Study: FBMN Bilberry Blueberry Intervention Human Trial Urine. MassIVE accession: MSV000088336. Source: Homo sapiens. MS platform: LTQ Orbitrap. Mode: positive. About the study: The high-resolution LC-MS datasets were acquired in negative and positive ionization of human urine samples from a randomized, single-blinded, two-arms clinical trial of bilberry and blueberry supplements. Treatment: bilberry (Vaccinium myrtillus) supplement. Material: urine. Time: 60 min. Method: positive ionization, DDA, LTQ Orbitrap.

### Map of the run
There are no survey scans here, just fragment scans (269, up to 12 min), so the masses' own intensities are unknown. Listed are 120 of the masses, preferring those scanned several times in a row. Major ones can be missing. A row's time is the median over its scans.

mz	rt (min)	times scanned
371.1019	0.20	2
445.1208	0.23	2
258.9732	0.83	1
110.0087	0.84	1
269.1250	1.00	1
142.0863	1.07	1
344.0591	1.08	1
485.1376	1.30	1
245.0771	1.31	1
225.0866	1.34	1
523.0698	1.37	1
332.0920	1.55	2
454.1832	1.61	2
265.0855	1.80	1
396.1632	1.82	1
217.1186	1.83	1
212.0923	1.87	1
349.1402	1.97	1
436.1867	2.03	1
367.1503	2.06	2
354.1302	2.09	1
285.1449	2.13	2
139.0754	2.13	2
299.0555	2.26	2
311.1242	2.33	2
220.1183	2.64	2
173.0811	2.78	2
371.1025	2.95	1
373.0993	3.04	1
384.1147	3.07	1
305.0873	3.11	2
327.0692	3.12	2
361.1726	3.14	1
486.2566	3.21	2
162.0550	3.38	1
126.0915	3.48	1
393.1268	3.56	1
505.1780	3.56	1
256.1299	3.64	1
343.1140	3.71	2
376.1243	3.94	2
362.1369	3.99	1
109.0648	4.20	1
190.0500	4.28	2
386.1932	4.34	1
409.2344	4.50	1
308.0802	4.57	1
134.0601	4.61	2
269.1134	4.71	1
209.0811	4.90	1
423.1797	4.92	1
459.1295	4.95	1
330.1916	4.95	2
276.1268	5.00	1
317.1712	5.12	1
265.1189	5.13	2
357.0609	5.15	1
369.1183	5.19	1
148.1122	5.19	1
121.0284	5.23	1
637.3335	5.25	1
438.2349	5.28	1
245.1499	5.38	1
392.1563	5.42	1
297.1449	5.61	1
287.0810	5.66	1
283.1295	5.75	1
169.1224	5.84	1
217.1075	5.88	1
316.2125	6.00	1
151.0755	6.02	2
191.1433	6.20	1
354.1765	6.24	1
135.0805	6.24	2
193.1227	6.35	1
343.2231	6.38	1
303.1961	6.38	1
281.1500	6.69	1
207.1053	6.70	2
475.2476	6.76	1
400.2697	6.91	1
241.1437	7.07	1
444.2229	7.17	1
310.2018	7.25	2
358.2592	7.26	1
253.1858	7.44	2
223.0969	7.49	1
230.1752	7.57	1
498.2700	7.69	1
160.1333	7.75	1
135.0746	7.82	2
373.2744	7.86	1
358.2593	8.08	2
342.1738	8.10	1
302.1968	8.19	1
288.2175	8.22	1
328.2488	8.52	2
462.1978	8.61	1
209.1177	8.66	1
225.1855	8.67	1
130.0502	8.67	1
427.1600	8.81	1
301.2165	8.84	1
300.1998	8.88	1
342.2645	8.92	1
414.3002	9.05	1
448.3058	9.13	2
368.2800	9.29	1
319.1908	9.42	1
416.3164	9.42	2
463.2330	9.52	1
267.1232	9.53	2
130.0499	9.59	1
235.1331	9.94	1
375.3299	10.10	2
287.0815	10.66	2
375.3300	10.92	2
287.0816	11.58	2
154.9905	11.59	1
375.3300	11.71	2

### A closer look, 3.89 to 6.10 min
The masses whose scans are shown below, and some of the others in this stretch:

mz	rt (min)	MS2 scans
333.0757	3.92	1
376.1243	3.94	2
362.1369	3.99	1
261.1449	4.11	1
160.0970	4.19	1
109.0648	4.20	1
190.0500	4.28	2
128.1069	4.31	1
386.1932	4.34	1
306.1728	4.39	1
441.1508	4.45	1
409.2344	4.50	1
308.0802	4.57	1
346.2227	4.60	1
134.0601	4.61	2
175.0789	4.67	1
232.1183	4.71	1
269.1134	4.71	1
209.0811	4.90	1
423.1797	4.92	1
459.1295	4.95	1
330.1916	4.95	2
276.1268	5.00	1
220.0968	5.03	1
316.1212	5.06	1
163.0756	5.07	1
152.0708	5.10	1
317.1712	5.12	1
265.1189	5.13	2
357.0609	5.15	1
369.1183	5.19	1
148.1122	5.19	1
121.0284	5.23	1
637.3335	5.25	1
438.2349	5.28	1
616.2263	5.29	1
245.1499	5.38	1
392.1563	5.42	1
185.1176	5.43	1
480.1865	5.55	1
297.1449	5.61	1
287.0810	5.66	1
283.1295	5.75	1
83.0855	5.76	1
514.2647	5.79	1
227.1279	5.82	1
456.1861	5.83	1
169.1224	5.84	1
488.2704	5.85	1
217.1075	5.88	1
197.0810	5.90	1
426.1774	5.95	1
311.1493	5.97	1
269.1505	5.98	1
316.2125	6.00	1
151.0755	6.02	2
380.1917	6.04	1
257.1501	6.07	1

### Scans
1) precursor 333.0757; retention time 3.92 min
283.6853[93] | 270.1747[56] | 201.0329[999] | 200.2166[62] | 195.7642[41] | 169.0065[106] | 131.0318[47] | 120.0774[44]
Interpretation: Ion formula probably C12H17N2O7S+. This scan alone may not settle the call. Confidence 0.67.
Possible structures for C12H16N2O7S [M+H]+ (probability):
  COC(=O)Cc1cn(C2OC(CO)C(O)C2O)c(=S)[nH]c1=O, p=24%
  something else, p=76%
Peak assignments:
  m/z 169.0065 C6H5N2O2S+
  m/z 201.0329 C7H9N2O3S+

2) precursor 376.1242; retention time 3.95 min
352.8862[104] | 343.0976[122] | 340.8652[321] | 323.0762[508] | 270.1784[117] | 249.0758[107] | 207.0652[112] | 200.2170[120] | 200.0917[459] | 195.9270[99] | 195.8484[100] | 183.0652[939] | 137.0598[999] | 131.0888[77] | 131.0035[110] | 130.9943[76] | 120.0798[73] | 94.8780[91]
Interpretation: Ion formula C15H22NO10+; adduct and structure open. Confidence 1.00. Likely class: Organooxygen compounds.
Peak assignments:
  m/z 137.0598 C8H9O2+
  m/z 183.0652 C9H11O4+
  m/z 200.0917 C9H14NO4+
  m/z 207.0652 C11H11O4+
  m/z 249.0758 C13H13O5+
  m/z 323.0762 C15H15O8+ loss of 2 H2O + NH3

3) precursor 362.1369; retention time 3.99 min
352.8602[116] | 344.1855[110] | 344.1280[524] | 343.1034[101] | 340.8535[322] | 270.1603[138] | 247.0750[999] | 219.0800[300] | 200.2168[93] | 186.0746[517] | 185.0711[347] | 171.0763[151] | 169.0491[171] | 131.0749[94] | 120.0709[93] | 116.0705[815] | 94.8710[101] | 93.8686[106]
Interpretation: No annotation.

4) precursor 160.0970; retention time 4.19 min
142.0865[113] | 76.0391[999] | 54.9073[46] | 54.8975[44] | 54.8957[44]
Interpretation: Likely formula C7H13NO3 ([M+H]+, ion C7H14NO3+). Confidence 0.92.
Possible structures for C7H13NO3 [M+H]+ (probability):
  2-methylbutyrylglycine, CCC(C)C(=O)NCC(=O)O, p=39%
  Isovalerylglycine, CC(C)CC(=O)NCC(=O)O, p=12%
  something else, p=49%
Peak assignments:
  m/z 76.0391 C2H6NO2+ loss of C5H8O
  m/z 142.0865 C7H12NO2+ loss of H2O

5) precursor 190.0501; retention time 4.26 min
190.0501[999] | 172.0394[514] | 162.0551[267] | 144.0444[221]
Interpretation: [M+H]+ of C10H7NO3, probably Kynurenic acid, O=C(O)c1cc(=O)c2ccccc2[nH]1. Confidence 0.75.
Possible structures for C10H7NO3 [M+H]+ (probability):
  Kynurenic acid, O=C(O)c1cc(=O)c2ccccc2[nH]1, p=75%
  8-hydroxy-2-quinolinecarboxylic acid, O=C(O)c1ccc2cccc(O)c2n1, p=4%
  something else, p=21%
Peak assignments:
  m/z 144.0444 C9H6NO+ loss of CH2O2
  m/z 162.0551 C9H8NO2+ loss of CO
  m/z 172.0394 C10H6NO2+ loss of H2O
  m/z 190.0501 C10H8NO3+ precursor

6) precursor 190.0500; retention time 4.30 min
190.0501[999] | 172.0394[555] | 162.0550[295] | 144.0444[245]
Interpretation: [M+H]+ of C10H7NO3, probably Kynurenic acid, O=C(O)c1cc(=O)c2ccccc2[nH]1. Confidence 0.75.
Possible structures for C10H7NO3 [M+H]+ (probability):
  Kynurenic acid, O=C(O)c1cc(=O)c2ccccc2[nH]1, p=75%
  8-hydroxy-2-quinolinecarboxylic acid, O=C(O)c1ccc2cccc(O)c2n1, p=4%
  something else, p=21%
Peak assignments:
  m/z 144.0444 C9H6NO+ loss of CH2O2
  m/z 162.0550 C9H8NO2+ loss of CO
  m/z 172.0394 C10H6NO2+ loss of H2O
  m/z 190.0501 C10H8NO3+ precursor

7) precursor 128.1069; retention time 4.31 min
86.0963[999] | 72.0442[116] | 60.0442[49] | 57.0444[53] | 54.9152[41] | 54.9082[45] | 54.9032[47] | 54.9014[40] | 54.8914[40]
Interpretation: Likely formula C7H13NO ([M+H]+, ion C7H14NO+). Confidence 0.89.
Possible structures (probability):
  N-(5-hydroxypentyl)acetamide, CC(=O)NCCCCCO as [M+H-H2O]+ (in silico), p=9%
  1-acetylpiperidine, CC(=O)N1CCCCC1 as [M+H]+, p=7%
  N-pent-4-enylacetamide, C=CCCCNC(C)=O as [M+H]+, p=6%
  something else, p=78%
Peak assignments:
  m/z 60.0442 C2H6NO+ loss of C5H8
  m/z 72.0442 C3H6NO+ loss of C4H8
  m/z 86.0963 C5H12N+ loss of C2H2O

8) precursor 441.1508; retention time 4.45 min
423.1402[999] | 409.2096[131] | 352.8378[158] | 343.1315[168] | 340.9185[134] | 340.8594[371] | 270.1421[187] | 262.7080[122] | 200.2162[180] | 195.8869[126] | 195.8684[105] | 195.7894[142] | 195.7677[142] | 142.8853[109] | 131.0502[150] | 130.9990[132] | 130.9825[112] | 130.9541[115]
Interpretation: Neutral losses: H2O to 423.1402.

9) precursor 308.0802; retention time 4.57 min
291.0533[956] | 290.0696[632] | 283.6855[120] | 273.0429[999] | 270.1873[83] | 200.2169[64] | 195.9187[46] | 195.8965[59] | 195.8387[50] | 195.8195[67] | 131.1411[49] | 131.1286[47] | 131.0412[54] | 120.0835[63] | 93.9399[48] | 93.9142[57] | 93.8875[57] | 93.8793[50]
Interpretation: Tentative formulas, best first: C11H18NO7S+ 0.43. Neutral losses: NH3 to 291.0533, H2O to 290.0696, H2O + NH3 to 273.0429.

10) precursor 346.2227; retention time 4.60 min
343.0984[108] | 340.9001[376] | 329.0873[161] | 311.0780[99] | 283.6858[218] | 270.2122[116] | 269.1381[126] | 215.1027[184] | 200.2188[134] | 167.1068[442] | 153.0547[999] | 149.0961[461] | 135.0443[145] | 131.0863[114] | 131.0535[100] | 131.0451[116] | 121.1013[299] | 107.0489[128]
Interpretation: Ion formula probably C17H32NO6+. This scan alone may not settle the call. Confidence 0.88.
Peak assignments:
  m/z 107.0489 C7H7O+
  m/z 121.1013 C9H13+
  m/z 135.0443 C8H7O2+
  m/z 149.0961 C10H13O+
  m/z 153.0547 C8H9O3+
  m/z 167.1068 C10H15O2+
  m/z 269.1381 C14H21O5+

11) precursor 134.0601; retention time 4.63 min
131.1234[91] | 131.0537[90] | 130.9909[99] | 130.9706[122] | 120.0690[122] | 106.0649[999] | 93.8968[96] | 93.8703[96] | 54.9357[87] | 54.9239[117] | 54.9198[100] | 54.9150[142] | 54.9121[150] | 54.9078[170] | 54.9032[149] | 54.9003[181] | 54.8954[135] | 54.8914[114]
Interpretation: Ion formula C8H8NO+; adduct and structure open. Much of the strong signal is not assigned to this ion.

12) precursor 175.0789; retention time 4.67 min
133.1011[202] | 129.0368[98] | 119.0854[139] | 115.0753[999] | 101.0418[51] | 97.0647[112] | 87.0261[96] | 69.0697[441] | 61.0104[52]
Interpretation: Ion formula C8H15O2S+; adduct and structure open. Confidence 0.99.
Peak assignments:
  m/z 61.0104 C2H5S+
  m/z 69.0697 C5H9+
  m/z 87.0261 C4H7S+ loss of C4H8O2
  m/z 97.0647 C6H9O+ loss of C2H6OS
  m/z 101.0418 C5H9S+ loss of C3H6O2
  m/z 115.0753 C6H11O2+ loss of C2H4S
  m/z 129.0368 C6H9OS+ loss of C2H6O

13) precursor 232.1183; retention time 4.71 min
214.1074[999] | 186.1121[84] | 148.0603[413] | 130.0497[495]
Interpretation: Likely formula C10H17NO5 ([M+H]+, ion C10H18NO5+). Confidence 0.82.
Peak assignments:
  m/z 130.0497 C5H8NO3+
  m/z 148.0603 C5H10NO4+ loss of C5H8O
  m/z 186.1121 C9H16NO3+ loss of CH2O2
  m/z 214.1074 C10H16NO4+ loss of H2O

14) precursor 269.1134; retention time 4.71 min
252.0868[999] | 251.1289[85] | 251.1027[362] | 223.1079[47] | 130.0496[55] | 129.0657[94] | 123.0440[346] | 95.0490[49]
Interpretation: Ion formula C12H17N2O5+; adduct and structure open. Confidence 0.94.
Peak assignments:
  m/z 95.0490 C6H7O+
  m/z 123.0440 C7H7O2+
  m/z 129.0657 C5H9N2O2+
  m/z 130.0496 C5H8NO3+
  m/z 223.1079 C11H15N2O3+ loss of CH2O2
  m/z 251.1027 C12H15N2O4+ loss of H2O
  m/z 252.0868 C12H14NO5+ loss of NH3

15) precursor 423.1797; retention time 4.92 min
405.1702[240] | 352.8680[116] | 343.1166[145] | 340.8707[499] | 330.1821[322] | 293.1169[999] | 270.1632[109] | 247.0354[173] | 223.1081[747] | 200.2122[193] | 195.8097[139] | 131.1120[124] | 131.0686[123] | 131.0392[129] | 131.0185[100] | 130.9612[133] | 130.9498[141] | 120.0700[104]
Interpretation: Ion formula probably C25H27O6+. Much of the strong signal is not assigned to this ion.

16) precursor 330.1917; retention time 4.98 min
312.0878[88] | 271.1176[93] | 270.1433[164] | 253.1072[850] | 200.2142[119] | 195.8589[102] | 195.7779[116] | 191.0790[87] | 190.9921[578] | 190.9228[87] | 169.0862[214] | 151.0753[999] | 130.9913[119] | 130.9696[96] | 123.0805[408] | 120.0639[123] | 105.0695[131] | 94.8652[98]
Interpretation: Ion formula probably C16H28NO6+. This scan alone may not settle the call. Confidence 0.75.
Peak assignments:
  m/z 105.0695 C8H9+
  m/z 123.0805 C8H11O+
  m/z 151.0753 C9H11O2+
  m/z 169.0862 C9H13O3+
  m/z 253.1072 C13H17O5+
  m/z 271.1176 C13H19O6+ loss of C3H9N

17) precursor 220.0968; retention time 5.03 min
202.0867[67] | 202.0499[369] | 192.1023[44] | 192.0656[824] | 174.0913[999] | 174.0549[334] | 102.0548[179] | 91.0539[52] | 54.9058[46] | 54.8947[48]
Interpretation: Ion formula C12H14NO3+; adduct and structure open. Confidence 1.00.
Peak assignments:
  m/z 91.0539 C7H7+
  m/z 102.0548 C4H8NO2+
  m/z 174.0549 C10H8NO2+ loss of C2H6O
  m/z 174.0913 C11H12NO+ loss of CH2O2
  m/z 192.0656 C10H10NO3+ loss of C2H4
  m/z 192.1023 C11H14NO2+ loss of CO
  m/z 202.0867 C12H12NO2+ loss of H2O

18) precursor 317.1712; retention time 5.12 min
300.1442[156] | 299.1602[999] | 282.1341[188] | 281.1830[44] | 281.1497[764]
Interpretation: Likely formula C14H24N2O6 ([M+H]+, ion C14H25N2O6+). Confidence 0.94.
Peak assignments:
  m/z 281.1497 C14H21N2O4+ loss of 2 H2O
  m/z 299.1602 C14H23N2O5+ loss of H2O
  m/z 300.1442 C14H22NO6+ loss of NH3

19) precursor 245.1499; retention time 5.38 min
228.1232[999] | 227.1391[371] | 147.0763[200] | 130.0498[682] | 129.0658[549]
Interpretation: Likely formula C11H20N2O4 ([M+H]+, ion C11H21N2O4+). Confidence 0.99. Likely class: Carboxylic acids and derivatives.
Possible structures for C11H20N2O4 [M+H]+ (probability):
  isocaproylglutamine, CC(C)CCC(=O)NC(CCC(N)=O)C(=O)O, p=8%
  hexanoylglutamine, CCCCCC(=O)NC(CCC(N)=O)C(=O)O, p=7%
  something else, p=85%
Peak assignments:
  m/z 129.0658 C5H9N2O2+
  m/z 130.0498 C5H8NO3+
  m/z 147.0763 C5H11N2O3+ loss of C6H10O
  m/z 227.1391 C11H19N2O3+ loss of H2O
  m/z 228.1232 C11H18NO4+ loss of NH3

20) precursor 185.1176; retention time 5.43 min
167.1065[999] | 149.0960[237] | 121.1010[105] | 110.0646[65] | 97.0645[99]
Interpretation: Ion formula C10H17O3+; adduct and structure open. Confidence 1.00.
Peak assignments:
  m/z 97.0645 C6H9O+ loss of C4H8O2
  m/z 121.1010 C9H13+ loss of CH2O2 + H2O
  m/z 149.0960 C10H13O+ loss of 2 H2O
  m/z 167.1065 C10H15O2+ loss of H2O

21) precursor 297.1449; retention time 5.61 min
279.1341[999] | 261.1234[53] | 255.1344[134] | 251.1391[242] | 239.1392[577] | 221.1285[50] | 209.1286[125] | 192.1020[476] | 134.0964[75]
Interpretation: Likely formula C14H20N2O5 ([M+H]+, ion C14H21N2O5+). Confidence 0.93. Likely class: Carboxylic acids and derivatives.
Peak assignments:
  m/z 134.0964 C9H12N+
  m/z 192.1020 C11H14NO2+
  m/z 209.1286 C11H17N2O2+ loss of C3H4O3
  m/z 221.1285 C12H17N2O2+ loss of C2H4O3
  m/z 239.1392 C12H19N2O3+ loss of C2H2O2
  m/z 251.1391 C13H19N2O3+ loss of CH2O2
  m/z 261.1234 C14H17N2O3+ loss of 2 H2O
  m/z 279.1341 C14H19N2O4+ loss of H2O

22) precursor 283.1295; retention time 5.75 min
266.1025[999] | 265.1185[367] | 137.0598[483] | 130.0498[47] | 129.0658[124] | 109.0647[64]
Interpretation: Likely formula C13H18N2O5 ([M+H]+, ion C13H19N2O5+). Confidence 0.93. Likely class: Carboxylic acids and derivatives.
Peak assignments:
  m/z 109.0647 C7H9O+
  m/z 129.0658 C5H9N2O2+
  m/z 130.0498 C5H8NO3+
  m/z 137.0598 C8H9O2+
  m/z 265.1185 C13H17N2O4+ loss of H2O
  m/z 266.1025 C13H16NO5+ loss of NH3

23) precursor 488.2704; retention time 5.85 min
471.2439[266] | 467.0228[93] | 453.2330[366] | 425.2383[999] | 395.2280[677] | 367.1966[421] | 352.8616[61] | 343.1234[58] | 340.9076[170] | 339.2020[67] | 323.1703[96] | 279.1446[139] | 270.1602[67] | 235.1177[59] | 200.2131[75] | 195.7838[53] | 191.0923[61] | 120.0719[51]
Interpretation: Tentative formulas, best first: C20H42NO12+ 0.67. The first would be C20H38O12 as [M+NH4]+. Assuming C20H42NO12+: peaks explained: 471.2439 C20H39O12+, 453.2330 C20H37O11+, 425.2383 C19H37O10+, 395.2280 C18H35O9+, 367.1966 C16H31O9+, 343.1234 C12H23O11+, 323.1703 C14H27O8+, 235.1177 C10H19O6+. Neutral losses: NH3 to 471.2439, H2O + NH3 to 453.2330.

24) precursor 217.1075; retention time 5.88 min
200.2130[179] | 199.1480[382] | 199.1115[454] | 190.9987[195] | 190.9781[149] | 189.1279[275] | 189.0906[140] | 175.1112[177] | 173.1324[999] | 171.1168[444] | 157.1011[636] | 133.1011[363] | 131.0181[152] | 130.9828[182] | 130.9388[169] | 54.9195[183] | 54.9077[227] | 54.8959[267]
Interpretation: Unassigned.

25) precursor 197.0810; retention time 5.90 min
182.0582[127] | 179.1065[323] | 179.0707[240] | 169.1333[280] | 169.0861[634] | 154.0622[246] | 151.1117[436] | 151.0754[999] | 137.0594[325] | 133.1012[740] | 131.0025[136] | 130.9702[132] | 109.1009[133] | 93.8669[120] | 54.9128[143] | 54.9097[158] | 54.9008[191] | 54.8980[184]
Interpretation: Tentative formulas, best first: C10H13O4+ 0.92. The first would be C10H12O4 as [M+H]+. Assuming C10H13O4+: fragment formulas: 179.0707 C10H11O3+, 169.0861 C9H13O3+, 151.0754 C9H11O2+, 137.0594 C8H9O2+, 109.1009 C8H13+. Neutral losses: H2O to 179.0707, CO to 169.0861, CH2O2 to 151.0754, C2H4O2 to 137.0594.

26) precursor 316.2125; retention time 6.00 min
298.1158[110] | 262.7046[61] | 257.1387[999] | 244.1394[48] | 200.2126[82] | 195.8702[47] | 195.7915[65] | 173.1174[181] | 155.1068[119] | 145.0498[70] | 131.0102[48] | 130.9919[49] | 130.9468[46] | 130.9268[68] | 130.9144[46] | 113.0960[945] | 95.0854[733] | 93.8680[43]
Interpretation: Ion formula C16H30NO5+; adduct and structure open. Confidence 0.91.
Peak assignments:
  m/z 95.0854 C7H11+
  m/z 113.0960 C7H13O+
  m/z 145.0498 C6H9O4+
  m/z 155.1068 C9H15O2+
  m/z 173.1174 C9H17O3+
  m/z 257.1387 C13H21O5+ loss of C3H9N

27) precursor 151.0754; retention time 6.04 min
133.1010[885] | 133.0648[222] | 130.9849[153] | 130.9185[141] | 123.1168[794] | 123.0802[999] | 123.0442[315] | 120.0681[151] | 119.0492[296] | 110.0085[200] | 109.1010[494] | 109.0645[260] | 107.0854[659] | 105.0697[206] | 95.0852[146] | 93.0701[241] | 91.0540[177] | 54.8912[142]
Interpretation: Ion formula C9H11O2+; adduct and structure open. Confidence 1.00.
Peak assignments:
  m/z 91.0540 C7H7+ loss of C2H4O2
  m/z 93.0701 C7H9+ loss of C2H2O2
  m/z 95.0852 C7H11+ loss of C2O2
  m/z 105.0697 C8H9+ loss of CH2O2
  m/z 107.0854 C8H11+ loss of CO2
  m/z 109.0645 C7H9O+ loss of C2H2O
  m/z 119.0492 C8H7O+ loss of CH4O
  m/z 123.0442 C7H7O2+ loss of C2H4
  m/z 123.0802 C8H11O+ loss of CO
  m/z 133.0648 C9H9O+ loss of H2O

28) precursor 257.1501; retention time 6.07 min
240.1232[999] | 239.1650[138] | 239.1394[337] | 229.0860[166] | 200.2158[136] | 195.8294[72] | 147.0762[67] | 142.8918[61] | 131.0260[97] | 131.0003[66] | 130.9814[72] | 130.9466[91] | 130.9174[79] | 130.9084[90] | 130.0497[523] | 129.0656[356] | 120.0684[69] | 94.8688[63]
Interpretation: Likely formula C12H20N2O4 ([M+H]+, ion C12H21N2O4+). Confidence 0.87. Likely class: Carboxylic acids and derivatives.
Peak assignments:
  m/z 129.0656 C5H9N2O2+
  m/z 130.0497 C5H8NO3+
  m/z 147.0762 C5H11N2O3+
  m/z 239.1394 C12H19N2O3+ loss of H2O
  m/z 240.1232 C12H18NO4+ loss of NH3

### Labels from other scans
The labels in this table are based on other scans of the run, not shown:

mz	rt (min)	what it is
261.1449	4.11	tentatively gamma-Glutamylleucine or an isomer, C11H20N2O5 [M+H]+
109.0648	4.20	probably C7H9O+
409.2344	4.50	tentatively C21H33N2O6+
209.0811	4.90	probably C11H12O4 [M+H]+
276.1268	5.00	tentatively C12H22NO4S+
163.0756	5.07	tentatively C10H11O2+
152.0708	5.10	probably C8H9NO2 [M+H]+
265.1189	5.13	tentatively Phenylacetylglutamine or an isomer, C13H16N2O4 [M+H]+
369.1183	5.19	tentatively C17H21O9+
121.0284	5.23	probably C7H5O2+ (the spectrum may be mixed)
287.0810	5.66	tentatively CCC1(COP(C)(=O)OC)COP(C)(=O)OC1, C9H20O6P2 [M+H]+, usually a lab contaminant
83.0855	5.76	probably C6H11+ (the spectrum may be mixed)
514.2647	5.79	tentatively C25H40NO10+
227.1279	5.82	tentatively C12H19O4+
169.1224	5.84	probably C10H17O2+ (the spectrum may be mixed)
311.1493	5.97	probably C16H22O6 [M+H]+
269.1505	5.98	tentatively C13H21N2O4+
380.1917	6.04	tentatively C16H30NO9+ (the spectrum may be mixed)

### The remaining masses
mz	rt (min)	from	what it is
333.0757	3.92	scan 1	tentatively C12H17N2O7S+
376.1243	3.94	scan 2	C15H22NO10+
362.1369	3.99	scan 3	unassigned
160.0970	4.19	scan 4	probably C7H13NO3 [M+H]+
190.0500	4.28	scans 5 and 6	likely Kynurenic acid, C10H7NO3 [M+H]+
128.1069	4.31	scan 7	probably C7H13NO [M+H]+
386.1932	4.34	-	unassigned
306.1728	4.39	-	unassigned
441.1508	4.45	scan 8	unassigned
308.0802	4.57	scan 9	unassigned
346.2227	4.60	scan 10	tentatively C17H32NO6+
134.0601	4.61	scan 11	probably C8H8NO+ (the spectrum may be mixed)
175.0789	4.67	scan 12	C8H15O2S+
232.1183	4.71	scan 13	probably C10H17NO5 [M+H]+
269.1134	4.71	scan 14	C12H17N2O5+
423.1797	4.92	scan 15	tentatively C25H27O6+ (the spectrum may be mixed)
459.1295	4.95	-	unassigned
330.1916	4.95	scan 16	tentatively C16H28NO6+
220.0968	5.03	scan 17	C12H14NO3+
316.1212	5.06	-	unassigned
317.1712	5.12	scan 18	probably C14H24N2O6 [M+H]+
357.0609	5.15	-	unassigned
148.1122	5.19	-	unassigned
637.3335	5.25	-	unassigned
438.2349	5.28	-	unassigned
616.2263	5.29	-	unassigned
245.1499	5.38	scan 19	probably C11H20N2O4 [M+H]+
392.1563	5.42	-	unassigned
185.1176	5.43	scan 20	C10H17O3+
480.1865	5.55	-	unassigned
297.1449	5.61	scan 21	probably C14H20N2O5 [M+H]+
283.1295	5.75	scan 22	probably C13H18N2O5 [M+H]+
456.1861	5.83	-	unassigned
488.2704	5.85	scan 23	unassigned
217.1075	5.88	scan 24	unassigned
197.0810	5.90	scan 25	unassigned
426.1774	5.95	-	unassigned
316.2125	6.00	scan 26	C16H30NO5+
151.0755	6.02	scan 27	C9H11O2+
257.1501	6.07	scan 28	probably C12H20N2O4 [M+H]+